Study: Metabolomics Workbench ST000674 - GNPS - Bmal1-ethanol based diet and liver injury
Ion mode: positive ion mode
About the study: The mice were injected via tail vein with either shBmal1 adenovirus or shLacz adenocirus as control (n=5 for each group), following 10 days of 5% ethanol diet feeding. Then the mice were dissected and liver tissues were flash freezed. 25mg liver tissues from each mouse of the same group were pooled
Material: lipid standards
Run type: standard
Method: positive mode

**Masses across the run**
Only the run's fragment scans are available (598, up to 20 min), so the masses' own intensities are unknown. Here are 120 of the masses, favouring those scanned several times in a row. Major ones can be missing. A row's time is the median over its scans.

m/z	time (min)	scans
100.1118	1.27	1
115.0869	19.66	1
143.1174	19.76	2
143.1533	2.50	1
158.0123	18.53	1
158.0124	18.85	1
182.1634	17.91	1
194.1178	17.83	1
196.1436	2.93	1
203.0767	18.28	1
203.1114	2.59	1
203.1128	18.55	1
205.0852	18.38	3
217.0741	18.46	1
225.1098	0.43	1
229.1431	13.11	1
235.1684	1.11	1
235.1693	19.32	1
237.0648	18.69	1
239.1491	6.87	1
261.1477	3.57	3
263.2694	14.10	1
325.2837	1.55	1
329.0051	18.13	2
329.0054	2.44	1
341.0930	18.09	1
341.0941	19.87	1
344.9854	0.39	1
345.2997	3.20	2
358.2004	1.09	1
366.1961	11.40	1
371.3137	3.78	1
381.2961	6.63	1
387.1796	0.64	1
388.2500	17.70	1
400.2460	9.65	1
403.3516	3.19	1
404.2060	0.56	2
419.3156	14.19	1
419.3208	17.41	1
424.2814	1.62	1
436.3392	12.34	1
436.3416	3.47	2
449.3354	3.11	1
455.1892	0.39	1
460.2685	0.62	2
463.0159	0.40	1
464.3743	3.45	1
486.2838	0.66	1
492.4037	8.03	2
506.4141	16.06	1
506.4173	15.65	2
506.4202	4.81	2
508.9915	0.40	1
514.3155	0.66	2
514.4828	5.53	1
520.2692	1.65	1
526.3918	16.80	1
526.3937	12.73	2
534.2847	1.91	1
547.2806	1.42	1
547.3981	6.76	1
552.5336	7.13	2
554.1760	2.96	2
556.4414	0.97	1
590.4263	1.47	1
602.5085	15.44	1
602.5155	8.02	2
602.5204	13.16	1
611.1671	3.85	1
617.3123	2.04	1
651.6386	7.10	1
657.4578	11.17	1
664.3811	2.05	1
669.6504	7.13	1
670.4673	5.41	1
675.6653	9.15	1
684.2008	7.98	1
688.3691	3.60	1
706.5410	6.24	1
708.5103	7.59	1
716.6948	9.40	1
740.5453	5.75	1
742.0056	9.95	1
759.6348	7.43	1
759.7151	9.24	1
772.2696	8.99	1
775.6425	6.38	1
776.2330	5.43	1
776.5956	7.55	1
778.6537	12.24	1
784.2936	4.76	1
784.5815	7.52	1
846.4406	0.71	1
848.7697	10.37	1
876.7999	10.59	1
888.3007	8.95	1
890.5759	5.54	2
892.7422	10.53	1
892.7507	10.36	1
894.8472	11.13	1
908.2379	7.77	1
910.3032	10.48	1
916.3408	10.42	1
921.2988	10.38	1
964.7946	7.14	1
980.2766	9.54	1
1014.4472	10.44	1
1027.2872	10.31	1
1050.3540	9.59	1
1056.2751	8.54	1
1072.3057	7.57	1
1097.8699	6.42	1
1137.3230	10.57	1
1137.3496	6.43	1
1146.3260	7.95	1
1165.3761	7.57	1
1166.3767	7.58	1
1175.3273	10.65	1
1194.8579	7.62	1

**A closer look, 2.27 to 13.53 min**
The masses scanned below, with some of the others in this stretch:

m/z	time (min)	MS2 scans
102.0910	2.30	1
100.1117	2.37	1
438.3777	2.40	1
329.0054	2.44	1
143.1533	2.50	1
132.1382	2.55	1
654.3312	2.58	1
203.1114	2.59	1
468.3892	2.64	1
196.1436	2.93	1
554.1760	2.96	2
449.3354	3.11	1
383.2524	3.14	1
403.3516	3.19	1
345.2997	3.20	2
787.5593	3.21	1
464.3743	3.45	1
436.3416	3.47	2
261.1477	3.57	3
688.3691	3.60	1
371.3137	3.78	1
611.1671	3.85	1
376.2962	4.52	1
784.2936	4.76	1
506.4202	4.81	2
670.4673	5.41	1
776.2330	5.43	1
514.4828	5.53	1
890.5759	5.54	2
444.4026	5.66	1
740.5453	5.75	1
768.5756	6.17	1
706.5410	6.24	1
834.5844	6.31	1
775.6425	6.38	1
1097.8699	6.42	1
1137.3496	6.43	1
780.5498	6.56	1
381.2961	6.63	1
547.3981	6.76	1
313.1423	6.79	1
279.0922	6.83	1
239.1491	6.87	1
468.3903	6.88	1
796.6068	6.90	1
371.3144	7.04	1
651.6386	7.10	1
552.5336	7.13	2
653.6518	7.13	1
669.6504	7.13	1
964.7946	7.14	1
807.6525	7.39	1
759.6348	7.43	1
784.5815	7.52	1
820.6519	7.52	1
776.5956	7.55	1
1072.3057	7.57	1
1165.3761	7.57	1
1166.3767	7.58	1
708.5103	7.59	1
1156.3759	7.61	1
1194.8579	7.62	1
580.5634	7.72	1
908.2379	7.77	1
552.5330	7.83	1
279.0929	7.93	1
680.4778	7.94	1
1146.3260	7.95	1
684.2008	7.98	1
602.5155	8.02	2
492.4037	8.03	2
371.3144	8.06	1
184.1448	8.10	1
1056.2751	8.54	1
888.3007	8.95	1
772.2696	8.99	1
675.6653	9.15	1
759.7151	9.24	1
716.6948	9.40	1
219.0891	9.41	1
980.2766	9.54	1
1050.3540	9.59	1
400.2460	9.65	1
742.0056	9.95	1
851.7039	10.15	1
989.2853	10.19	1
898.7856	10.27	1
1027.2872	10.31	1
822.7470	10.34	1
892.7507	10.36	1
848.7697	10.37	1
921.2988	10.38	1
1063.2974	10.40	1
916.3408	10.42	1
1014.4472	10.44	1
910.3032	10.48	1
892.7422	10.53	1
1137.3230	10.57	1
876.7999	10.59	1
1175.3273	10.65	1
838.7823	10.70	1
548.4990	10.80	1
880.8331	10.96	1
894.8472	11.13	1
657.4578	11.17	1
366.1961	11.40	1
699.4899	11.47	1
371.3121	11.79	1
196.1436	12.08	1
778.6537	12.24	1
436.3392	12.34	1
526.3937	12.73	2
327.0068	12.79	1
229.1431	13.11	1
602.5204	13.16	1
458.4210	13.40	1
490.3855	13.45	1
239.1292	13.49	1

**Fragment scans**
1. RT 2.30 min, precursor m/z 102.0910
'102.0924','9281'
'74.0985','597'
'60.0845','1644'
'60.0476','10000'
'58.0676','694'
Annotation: Best ion formula, uncertain: C5H12NO+.

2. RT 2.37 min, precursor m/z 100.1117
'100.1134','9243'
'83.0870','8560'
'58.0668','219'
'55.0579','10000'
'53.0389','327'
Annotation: Composition C6H14N+; not identified further. A better scan would help confirm this.

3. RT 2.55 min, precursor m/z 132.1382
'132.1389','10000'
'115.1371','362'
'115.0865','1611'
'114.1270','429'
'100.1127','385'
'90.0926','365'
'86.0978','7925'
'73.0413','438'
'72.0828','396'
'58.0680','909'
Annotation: Best ion formula, uncertain: C7H18NO+. This spectrum alone may not be enough to confirm it.

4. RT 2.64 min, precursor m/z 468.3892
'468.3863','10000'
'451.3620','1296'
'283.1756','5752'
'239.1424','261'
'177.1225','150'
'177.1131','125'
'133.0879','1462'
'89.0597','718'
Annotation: Composition C24H54NO7+; not identified further.
Assigned peaks: m/z 283.1756 C12H27O7+; m/z 451.3620 C24H51O7+ (loss of NH3); m/z 468.3863 C24H54NO7+ precursor

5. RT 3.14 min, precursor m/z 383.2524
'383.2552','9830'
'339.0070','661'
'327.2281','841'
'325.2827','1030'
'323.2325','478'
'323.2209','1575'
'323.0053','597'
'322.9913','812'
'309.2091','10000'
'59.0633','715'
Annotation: Unknown.

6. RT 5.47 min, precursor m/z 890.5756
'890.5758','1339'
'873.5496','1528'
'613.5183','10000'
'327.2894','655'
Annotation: C46H85NO13P+; most likely C46H81O13P as [M+NH4]+. No structure assigned. Likely class: Glycerophospholipids.
Assigned peaks: m/z 327.2894 C20H39O3+; m/z 613.5183 C40H69O4+; m/z 873.5496 C46H82O13P+ (loss of NH3); m/z 890.5758 C46H85NO13P+ precursor

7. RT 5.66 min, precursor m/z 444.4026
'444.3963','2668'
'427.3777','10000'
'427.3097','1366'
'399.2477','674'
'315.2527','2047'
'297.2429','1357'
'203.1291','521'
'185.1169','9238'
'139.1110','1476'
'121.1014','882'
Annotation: C26H54NO4+; most likely C26H50O4 as [M+NH4]+. No structure assigned.
Assigned peaks: m/z 121.1014 C9H13+; m/z 139.1110 C9H15O+; m/z 185.1169 C10H17O3+; m/z 203.1291 C10H19O4+; m/z 315.2527 C18H35O4+; m/z 427.3777 C26H51O4+ (loss of NH3)

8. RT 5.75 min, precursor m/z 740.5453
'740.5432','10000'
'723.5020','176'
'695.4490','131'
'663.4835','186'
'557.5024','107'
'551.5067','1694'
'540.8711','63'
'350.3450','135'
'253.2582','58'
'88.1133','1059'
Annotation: Formula only (level 4): ion C38H79NO10P+; adduct uncertain.
Assigned peaks: m/z 551.5067 C35H67O4+; m/z 740.5432 C38H79NO10P+ precursor

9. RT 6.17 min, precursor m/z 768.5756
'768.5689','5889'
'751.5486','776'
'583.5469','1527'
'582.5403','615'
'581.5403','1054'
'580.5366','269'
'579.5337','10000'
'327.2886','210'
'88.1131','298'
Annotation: phosphatidylglycerol (or its isomer BMP); PG 34:0; C40H79O10P; [M+NH4]+. Only the total of carbons and double bonds is known.
Assigned peaks: m/z 579.5337 C37H71O4+; m/z 751.5486 C40H80O10P+ (loss of NH3); m/z 768.5689 C40H83NO10P+ precursor

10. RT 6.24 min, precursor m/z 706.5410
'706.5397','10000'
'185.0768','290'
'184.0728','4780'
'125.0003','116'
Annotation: C38H77NO8P+; most likely C38H76NO8P as [M+H]+. No structure assigned.
Assigned peaks: m/z 184.0728 C5H15NO4P+; m/z 706.5397 C38H77NO8P+ precursor

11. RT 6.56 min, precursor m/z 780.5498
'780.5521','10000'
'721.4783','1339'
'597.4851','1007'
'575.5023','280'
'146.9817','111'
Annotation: C42H80NNaO8P+; most likely C42H80NO8P as [M+Na]+. No structure assigned. Likely class: Glycerophospholipids.
Assigned peaks: m/z 146.9817 C2H5NaO4P+; m/z 721.4783 C39H71NaO8P+ (loss of C3H9N); m/z 780.5521 C42H80NNaO8P+ precursor

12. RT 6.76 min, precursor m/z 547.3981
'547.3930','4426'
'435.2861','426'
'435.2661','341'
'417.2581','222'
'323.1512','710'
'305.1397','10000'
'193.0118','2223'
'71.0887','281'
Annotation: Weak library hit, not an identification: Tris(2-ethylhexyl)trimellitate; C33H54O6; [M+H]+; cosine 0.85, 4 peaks.

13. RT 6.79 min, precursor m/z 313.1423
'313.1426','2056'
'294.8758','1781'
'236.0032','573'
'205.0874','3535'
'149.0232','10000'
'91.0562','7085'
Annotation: [M+H]+ of C19H20O4; probably Benzyl butyl phthalate, CCCCOC(=O)c1ccccc1C(=O)OCc1ccccc1 or a near isomer. Likely class: Benzene and substituted derivatives.
Chance of each structure for C19H20O4 [M+H]+: 45% Benzyl butyl phthalate, CCCCOC(=O)c1ccccc1C(=O)OCc1ccccc1; 55% none of these
Assigned peaks: m/z 149.0232 C8H5O3+; m/z 205.0874 C12H13O3+; m/z 313.1426 C19H21O4+ precursor

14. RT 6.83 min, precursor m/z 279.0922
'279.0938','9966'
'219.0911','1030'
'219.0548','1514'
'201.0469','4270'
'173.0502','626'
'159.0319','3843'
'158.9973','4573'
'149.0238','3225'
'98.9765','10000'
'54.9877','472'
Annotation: Composition C18H16OP+; not identified further. Much of the strong signal is not assigned to this ion.

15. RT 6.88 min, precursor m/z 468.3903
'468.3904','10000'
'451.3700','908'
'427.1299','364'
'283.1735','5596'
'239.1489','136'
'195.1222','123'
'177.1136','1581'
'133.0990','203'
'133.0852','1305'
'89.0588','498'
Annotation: C24H54NO7+; most likely C24H50O7 as [M+NH4]+. No structure assigned. Likely class: Organooxygen compounds.
Assigned peaks: m/z 283.1735 C12H27O7+; m/z 468.3904 C24H54NO7+ precursor

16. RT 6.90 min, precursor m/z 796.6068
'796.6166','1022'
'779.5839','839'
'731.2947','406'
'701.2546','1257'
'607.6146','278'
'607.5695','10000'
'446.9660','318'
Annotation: phosphatidylglycerol (or its isomer BMP); PG 36:0; C42H83O10P; [M+NH4]+.
Assigned peaks: m/z 607.5695 C39H75O4+; m/z 779.5839 C42H84O10P+ (loss of NH3); m/z 796.6166 C42H87NO10P+ precursor

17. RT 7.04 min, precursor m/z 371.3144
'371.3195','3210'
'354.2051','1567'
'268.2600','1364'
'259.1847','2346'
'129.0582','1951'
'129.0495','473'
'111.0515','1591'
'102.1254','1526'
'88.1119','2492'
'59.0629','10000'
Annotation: Best ion formula, uncertain: C22H43O4+. This spectrum alone may not be enough to confirm it.

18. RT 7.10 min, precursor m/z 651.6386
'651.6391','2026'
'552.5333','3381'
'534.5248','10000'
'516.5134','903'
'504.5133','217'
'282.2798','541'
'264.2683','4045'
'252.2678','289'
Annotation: Lipid Cer 41:2;O2 (C41H79NO3, [M+NH4]+); chains and positions are not fixed.
Assigned peaks: m/z 264.2683 C18H34N+; m/z 282.2798 C18H36NO+; m/z 534.5248 C35H68NO2+; m/z 552.5333 C35H70NO3+ (loss of C6H13N); m/z 651.6391 C41H83N2O3+ precursor

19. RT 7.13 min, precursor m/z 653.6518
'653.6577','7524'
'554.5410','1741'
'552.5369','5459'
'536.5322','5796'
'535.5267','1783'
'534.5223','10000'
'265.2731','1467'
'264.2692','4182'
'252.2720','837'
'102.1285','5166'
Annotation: By mass alone: 102.1285 C6H16N+. Ranked ion formulas (unconfirmed): C41H85N2O3+ 0.10.

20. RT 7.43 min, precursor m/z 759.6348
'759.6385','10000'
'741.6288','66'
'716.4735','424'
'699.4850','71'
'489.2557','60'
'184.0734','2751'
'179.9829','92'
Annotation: sphingomyelin; SM 38:1;O2; C43H87N2O6P; [M+H]+. Sum composition; the individual chains are not resolved.
Assigned peaks: m/z 184.0734 C5H15NO4P+; m/z 759.6385 C43H88N2O6P+ precursor

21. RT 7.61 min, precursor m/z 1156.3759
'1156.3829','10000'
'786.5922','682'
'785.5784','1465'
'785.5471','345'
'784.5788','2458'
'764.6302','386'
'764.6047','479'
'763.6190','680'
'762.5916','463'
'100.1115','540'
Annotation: By mass alone: 100.1115 C6H14N+.

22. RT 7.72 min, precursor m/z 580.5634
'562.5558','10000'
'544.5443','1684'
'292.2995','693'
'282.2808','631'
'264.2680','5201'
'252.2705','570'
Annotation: [M+H]+ of Cer 18:1;O2/19:0, C37H73NO3 (rule-based lipid annotation). Double-bond positions are not determined.
Assigned peaks: m/z 252.2705 C17H34N+; m/z 264.2680 C18H34N+; m/z 282.2808 C18H36NO+; m/z 292.2995 C20H38N+; m/z 544.5443 C37H70NO+ (loss of 2 H2O); m/z 562.5558 C37H72NO2+ (loss of H2O)

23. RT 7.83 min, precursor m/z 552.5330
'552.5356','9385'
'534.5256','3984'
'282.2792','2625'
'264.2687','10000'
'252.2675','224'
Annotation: C35H70NO3+; most likely C35H69NO3 as [M+H]+. No structure assigned. Likely class: Sphingolipids.
Assigned peaks: m/z 264.2687 C18H34N+; m/z 282.2792 C18H36NO+; m/z 534.5256 C35H68NO2+ (loss of H2O); m/z 552.5356 C35H70NO3+ precursor

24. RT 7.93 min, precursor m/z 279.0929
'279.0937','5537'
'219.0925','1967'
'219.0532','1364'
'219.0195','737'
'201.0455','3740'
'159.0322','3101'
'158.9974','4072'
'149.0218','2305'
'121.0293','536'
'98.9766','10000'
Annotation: Composition C18H16OP+; not identified further. Much of the strong signal is not assigned to this ion.

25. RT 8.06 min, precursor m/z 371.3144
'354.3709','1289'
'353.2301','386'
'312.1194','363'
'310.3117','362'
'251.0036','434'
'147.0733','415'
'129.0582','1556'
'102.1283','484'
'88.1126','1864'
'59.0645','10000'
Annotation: Best ion formula, uncertain: C22H43O4+. This spectrum alone may not be enough to confirm it.

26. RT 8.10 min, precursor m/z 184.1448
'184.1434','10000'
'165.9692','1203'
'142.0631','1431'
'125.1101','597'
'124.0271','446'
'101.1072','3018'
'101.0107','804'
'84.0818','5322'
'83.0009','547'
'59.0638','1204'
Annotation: Best ion formula, uncertain: C9H18N3O+. This spectrum alone may not be enough to confirm it.
Assigned peaks: m/z 84.0818 C5H10N+; m/z 101.1072 C5H13N2+ (loss of C4H5NO); m/z 184.1434 C9H18N3O+ precursor

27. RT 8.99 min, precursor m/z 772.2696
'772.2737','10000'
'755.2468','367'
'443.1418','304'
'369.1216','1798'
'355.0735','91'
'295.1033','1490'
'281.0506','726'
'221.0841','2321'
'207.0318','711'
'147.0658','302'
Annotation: Reads as siloxane background ion.

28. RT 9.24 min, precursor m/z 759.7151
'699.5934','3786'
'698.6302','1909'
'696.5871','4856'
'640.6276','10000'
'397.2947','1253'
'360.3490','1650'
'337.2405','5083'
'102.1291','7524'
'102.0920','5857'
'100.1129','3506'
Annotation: By mass alone: 102.0920 C5H12NO+, 100.1129 C6H14N+.

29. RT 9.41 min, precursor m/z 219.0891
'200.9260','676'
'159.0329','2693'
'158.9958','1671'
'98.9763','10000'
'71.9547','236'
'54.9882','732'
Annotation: Reads as metal adduct ion.

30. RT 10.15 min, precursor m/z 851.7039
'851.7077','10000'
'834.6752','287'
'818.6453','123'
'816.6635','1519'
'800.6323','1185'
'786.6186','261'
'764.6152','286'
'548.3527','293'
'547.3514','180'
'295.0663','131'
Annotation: Best ion formula, uncertain: C53H96NaO6+. This ion alone may not settle the call.

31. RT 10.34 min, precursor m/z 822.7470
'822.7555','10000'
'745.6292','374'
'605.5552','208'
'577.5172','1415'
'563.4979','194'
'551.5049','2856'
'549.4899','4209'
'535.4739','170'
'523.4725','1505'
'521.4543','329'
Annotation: C51H100NO6+; most likely C51H96O6 as [M+NH4]+. No structure assigned. Likely class: Glycerolipids.
Assigned peaks: m/z 521.4543 C33H61O4+; m/z 523.4725 C33H63O4+; m/z 535.4739 C34H63O4+; m/z 549.4899 C35H65O4+; m/z 551.5049 C35H67O4+; m/z 577.5172 C37H69O4+; m/z 605.5552 C39H73O4+; m/z 822.7555 C51H100NO6+ precursor

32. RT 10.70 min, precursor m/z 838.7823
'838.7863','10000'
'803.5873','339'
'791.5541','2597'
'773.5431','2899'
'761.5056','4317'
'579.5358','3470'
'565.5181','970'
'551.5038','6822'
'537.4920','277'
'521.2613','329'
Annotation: triacylglycerol; TG 49:0; C52H100O6; [M+NH4]+.
Assigned peaks: m/z 537.4920 C34H65O4+; m/z 551.5038 C35H67O4+; m/z 565.5181 C36H69O4+; m/z 579.5358 C37H71O4+; m/z 838.7863 C52H104NO6+ precursor

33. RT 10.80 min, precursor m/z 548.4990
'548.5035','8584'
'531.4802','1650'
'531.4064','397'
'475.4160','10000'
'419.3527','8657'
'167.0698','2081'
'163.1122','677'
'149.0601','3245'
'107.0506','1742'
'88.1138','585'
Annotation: [M+NH4]+ of C35H62O3; probably Irganox 1076, CCCCCCCCCCCCCCCCCCOC(=O)CCc1cc(C(C)(C)C)c(O)c(C(C)(C)C)c1 or a near isomer.
Chance of each structure for C35H62O3 [M+NH4]+: 39% Irganox 1076, CCCCCCCCCCCCCCCCCCOC(=O)CCc1cc(C(C)(C)C)c(O)c(C(C)(C)C)c1; 3% octadecyl 3-(2,3-ditert-butyl-4-hydroxyphenyl)propanoate, CCCCCCCCCCCCCCCCCCOC(=O)CCc1ccc(O)c(C(C)(C)C)c1C(C)(C)C; 58% none of these
Assigned peaks: m/z 149.0601 C9H9O2+; m/z 163.1122 C11H15O+; m/z 167.0698 C9H11O3+; m/z 419.3527 C27H47O3+; m/z 475.4160 C31H55O3+ (loss of C4H11N); m/z 531.4802 C35H63O3+ (loss of NH3); m/z 548.5035 C35H66NO3+ precursor

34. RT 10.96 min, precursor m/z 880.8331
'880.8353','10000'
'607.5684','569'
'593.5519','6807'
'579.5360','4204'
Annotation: C55H110NO6+; most likely C55H106O6 as [M+NH4]+. No structure assigned.
Assigned peaks: m/z 579.5360 C37H71O4+; m/z 593.5519 C38H73O4+; m/z 607.5684 C39H75O4+; m/z 880.8353 C55H110NO6+ precursor

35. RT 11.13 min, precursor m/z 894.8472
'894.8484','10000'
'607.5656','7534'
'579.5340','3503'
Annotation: C56H112NO6+; most likely C56H108O6 as [M+NH4]+. No structure assigned. Likely class: Glycerolipids.
Assigned peaks: m/z 579.5340 C37H71O4+; m/z 607.5656 C39H75O4+; m/z 894.8484 C56H112NO6+ precursor

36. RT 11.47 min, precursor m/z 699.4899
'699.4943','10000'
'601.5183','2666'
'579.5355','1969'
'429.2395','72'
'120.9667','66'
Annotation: C37H73NaO8P+; most likely C37H73O8P as [M+Na]+. No structure assigned. Likely class: Glycerophospholipids.
Assigned peaks: m/z 579.5355 C35H72NaO4+; m/z 601.5183 C37H70NaO4+ (loss of H3PO4); m/z 699.4943 C37H73NaO8P+ precursor

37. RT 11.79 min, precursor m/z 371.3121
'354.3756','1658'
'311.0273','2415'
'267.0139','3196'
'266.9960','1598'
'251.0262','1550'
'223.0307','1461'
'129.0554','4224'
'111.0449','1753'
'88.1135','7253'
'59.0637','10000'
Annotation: By mass alone: 129.0554 C6H9O3+, 111.0449 C6H7O2+.

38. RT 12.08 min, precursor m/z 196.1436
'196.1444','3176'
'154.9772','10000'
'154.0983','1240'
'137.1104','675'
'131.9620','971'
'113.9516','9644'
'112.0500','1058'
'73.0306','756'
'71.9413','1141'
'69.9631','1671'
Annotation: Mass differences fit C3H6 to 154.0983. By mass alone: 112.0500 C4H6N3O+.

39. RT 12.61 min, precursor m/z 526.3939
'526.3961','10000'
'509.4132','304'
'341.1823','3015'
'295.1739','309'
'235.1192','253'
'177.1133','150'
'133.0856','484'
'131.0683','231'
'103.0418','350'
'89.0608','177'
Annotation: C26H56NO9+; most likely C26H52O9 as [M+NH4]+. No structure assigned.
Assigned peaks: m/z 89.0608 C4H9O2+; m/z 133.0856 C6H13O3+; m/z 177.1133 C8H17O4+; m/z 235.1192 C10H19O6+; m/z 295.1739 C13H27O7+; m/z 341.1823 C14H29O9+; m/z 526.3961 C26H56NO9+ precursor

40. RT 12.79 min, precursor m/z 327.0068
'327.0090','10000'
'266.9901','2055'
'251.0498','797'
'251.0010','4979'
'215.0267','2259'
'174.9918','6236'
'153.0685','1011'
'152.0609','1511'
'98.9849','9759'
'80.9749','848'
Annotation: C9H19Cl3O4P+; most likely C9H18Cl3O4P as [M+H]+. No structure assigned.

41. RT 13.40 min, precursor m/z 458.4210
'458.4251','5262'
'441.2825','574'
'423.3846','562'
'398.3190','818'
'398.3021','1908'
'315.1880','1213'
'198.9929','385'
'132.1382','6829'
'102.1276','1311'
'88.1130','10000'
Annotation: Ranked ion formulas (unconfirmed): C27H56NO4+ 0.69. Assuming C27H56NO4+: assigned ions: 423.3846 C27H51O3+, 132.1382 C7H18NO+, 102.1276 C6H16N+, 88.1130 C5H14N+.

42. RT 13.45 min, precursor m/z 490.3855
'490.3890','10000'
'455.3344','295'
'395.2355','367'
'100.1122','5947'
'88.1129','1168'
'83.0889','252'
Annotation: C30H52NO4+; most likely C30H51NO4 as [M+H]+. No structure assigned.
Assigned peaks: m/z 88.1129 C5H14N+; m/z 100.1122 C6H14N+; m/z 490.3890 C30H52NO4+ precursor

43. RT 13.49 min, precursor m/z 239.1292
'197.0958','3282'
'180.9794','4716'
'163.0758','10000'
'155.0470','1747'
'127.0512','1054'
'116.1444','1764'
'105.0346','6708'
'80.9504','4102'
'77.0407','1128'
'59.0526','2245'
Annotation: No annotation.

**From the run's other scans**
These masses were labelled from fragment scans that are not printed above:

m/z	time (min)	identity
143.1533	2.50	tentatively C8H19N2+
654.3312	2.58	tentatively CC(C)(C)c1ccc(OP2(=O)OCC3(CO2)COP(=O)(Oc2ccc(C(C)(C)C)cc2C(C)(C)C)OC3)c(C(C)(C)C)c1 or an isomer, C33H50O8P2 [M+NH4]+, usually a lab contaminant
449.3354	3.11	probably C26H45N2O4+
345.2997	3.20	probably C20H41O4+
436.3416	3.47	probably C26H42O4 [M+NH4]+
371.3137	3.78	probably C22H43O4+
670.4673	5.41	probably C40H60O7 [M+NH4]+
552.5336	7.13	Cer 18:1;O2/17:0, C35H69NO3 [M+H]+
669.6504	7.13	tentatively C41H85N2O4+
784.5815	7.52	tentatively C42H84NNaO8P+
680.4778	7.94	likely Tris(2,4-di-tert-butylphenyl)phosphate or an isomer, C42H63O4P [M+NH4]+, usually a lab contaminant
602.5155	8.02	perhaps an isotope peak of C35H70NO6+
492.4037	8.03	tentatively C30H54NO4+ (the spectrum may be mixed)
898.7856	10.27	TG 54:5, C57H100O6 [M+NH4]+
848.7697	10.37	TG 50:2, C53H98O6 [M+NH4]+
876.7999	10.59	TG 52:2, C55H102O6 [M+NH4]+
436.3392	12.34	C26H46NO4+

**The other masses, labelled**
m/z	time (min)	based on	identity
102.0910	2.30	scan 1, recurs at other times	tentatively C5H12NO+ (perhaps background, or a peak's tail)
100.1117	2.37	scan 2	probably C6H14N+
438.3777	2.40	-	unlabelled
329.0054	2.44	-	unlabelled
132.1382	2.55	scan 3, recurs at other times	tentatively C7H18NO+ (perhaps background, or a peak's tail)
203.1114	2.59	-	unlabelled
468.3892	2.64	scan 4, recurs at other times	C24H54NO7+ (perhaps background, or a peak's tail)
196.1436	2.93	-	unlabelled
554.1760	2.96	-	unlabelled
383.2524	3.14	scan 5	unlabelled
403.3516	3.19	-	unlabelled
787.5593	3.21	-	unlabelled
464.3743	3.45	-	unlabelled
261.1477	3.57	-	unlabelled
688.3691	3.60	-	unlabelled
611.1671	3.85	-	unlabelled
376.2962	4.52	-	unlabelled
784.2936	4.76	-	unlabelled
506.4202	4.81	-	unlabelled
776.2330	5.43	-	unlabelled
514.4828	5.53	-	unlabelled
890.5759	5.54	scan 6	probably C46H81O13P [M+NH4]+
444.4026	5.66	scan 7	probably C26H50O4 [M+NH4]+
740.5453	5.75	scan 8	C38H79NO10P+
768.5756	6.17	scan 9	PG 34:0 or its isomer BMP, C40H79O10P [M+NH4]+
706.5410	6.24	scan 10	probably C38H76NO8P [M+H]+
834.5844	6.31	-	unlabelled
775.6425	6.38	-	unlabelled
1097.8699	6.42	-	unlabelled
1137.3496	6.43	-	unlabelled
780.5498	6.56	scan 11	probably C42H80NO8P [M+Na]+
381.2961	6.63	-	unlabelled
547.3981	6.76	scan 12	unlabelled
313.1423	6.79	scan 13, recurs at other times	likely Benzyl butyl phthalate or an isomer, C19H20O4 [M+H]+, usually a lab contaminant (perhaps background, or a peak's tail)
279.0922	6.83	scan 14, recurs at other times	probably C18H16OP+ (the spectrum may be mixed) (perhaps background, or a peak's tail)
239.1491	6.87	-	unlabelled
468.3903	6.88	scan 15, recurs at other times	probably C24H50O7 [M+NH4]+ (perhaps background, or a peak's tail)
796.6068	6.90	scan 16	PG 36:0 or its isomer BMP, C42H83O10P [M+NH4]+
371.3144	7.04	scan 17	tentatively C22H43O4+
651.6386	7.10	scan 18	Cer 41:2;O2, C41H79NO3 [M+NH4]+
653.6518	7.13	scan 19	unlabelled
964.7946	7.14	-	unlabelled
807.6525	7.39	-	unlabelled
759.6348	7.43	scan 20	SM 38:1;O2, C43H87N2O6P [M+H]+
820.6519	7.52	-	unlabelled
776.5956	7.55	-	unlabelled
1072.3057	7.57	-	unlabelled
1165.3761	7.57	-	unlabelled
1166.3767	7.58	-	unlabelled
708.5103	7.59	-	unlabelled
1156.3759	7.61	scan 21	unlabelled
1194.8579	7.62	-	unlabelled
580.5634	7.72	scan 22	Cer 18:1;O2/19:0, C37H73NO3 [M+H]+
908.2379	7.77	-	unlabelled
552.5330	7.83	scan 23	probably C35H69NO3 [M+H]+
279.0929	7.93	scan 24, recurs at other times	probably C18H16OP+ (the spectrum may be mixed) (perhaps background, or a peak's tail)
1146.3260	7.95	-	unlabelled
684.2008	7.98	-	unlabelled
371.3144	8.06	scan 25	tentatively C22H43O4+
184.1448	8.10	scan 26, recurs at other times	tentatively C9H18N3O+ (perhaps background, or a peak's tail)
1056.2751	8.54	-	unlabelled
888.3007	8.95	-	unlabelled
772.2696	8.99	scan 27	probably a siloxane background ion
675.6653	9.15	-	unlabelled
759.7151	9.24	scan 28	unlabelled
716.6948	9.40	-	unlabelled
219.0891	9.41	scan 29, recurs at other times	probably a metal adduct ion (perhaps background, or a peak's tail)
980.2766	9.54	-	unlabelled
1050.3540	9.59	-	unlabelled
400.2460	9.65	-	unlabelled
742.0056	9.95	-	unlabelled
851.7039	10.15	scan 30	tentatively C53H96NaO6+
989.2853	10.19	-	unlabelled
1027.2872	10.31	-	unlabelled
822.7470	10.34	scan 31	probably C51H96O6 [M+NH4]+
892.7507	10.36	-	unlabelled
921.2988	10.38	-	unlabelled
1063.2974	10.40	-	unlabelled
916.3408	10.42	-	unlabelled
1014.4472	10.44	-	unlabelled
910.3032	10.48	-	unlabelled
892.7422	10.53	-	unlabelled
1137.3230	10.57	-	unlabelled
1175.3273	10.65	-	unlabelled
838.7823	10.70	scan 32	TG 49:0, C52H100O6 [M+NH4]+
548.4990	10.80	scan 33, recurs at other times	likely Irganox 1076 or an isomer, C35H62O3 [M+NH4]+, usually a lab contaminant (perhaps background, or a peak's tail)
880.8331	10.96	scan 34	probably C55H106O6 [M+NH4]+
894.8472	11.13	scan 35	probably C56H108O6 [M+NH4]+
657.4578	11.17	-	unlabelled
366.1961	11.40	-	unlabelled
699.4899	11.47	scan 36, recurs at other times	probably C37H73O8P [M+Na]+ (perhaps background, or a peak's tail)
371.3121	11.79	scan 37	unlabelled
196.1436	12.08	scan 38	unlabelled
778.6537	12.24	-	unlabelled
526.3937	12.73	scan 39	probably C26H52O9 [M+NH4]+
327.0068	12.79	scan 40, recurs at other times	probably C9H18Cl3O4P [M+H]+ (perhaps background, or a peak's tail)
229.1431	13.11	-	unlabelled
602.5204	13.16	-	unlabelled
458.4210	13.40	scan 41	unlabelled
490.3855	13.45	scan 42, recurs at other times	probably C30H51NO4 [M+H]+ (perhaps background, or a peak's tail)
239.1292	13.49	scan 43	unlabelled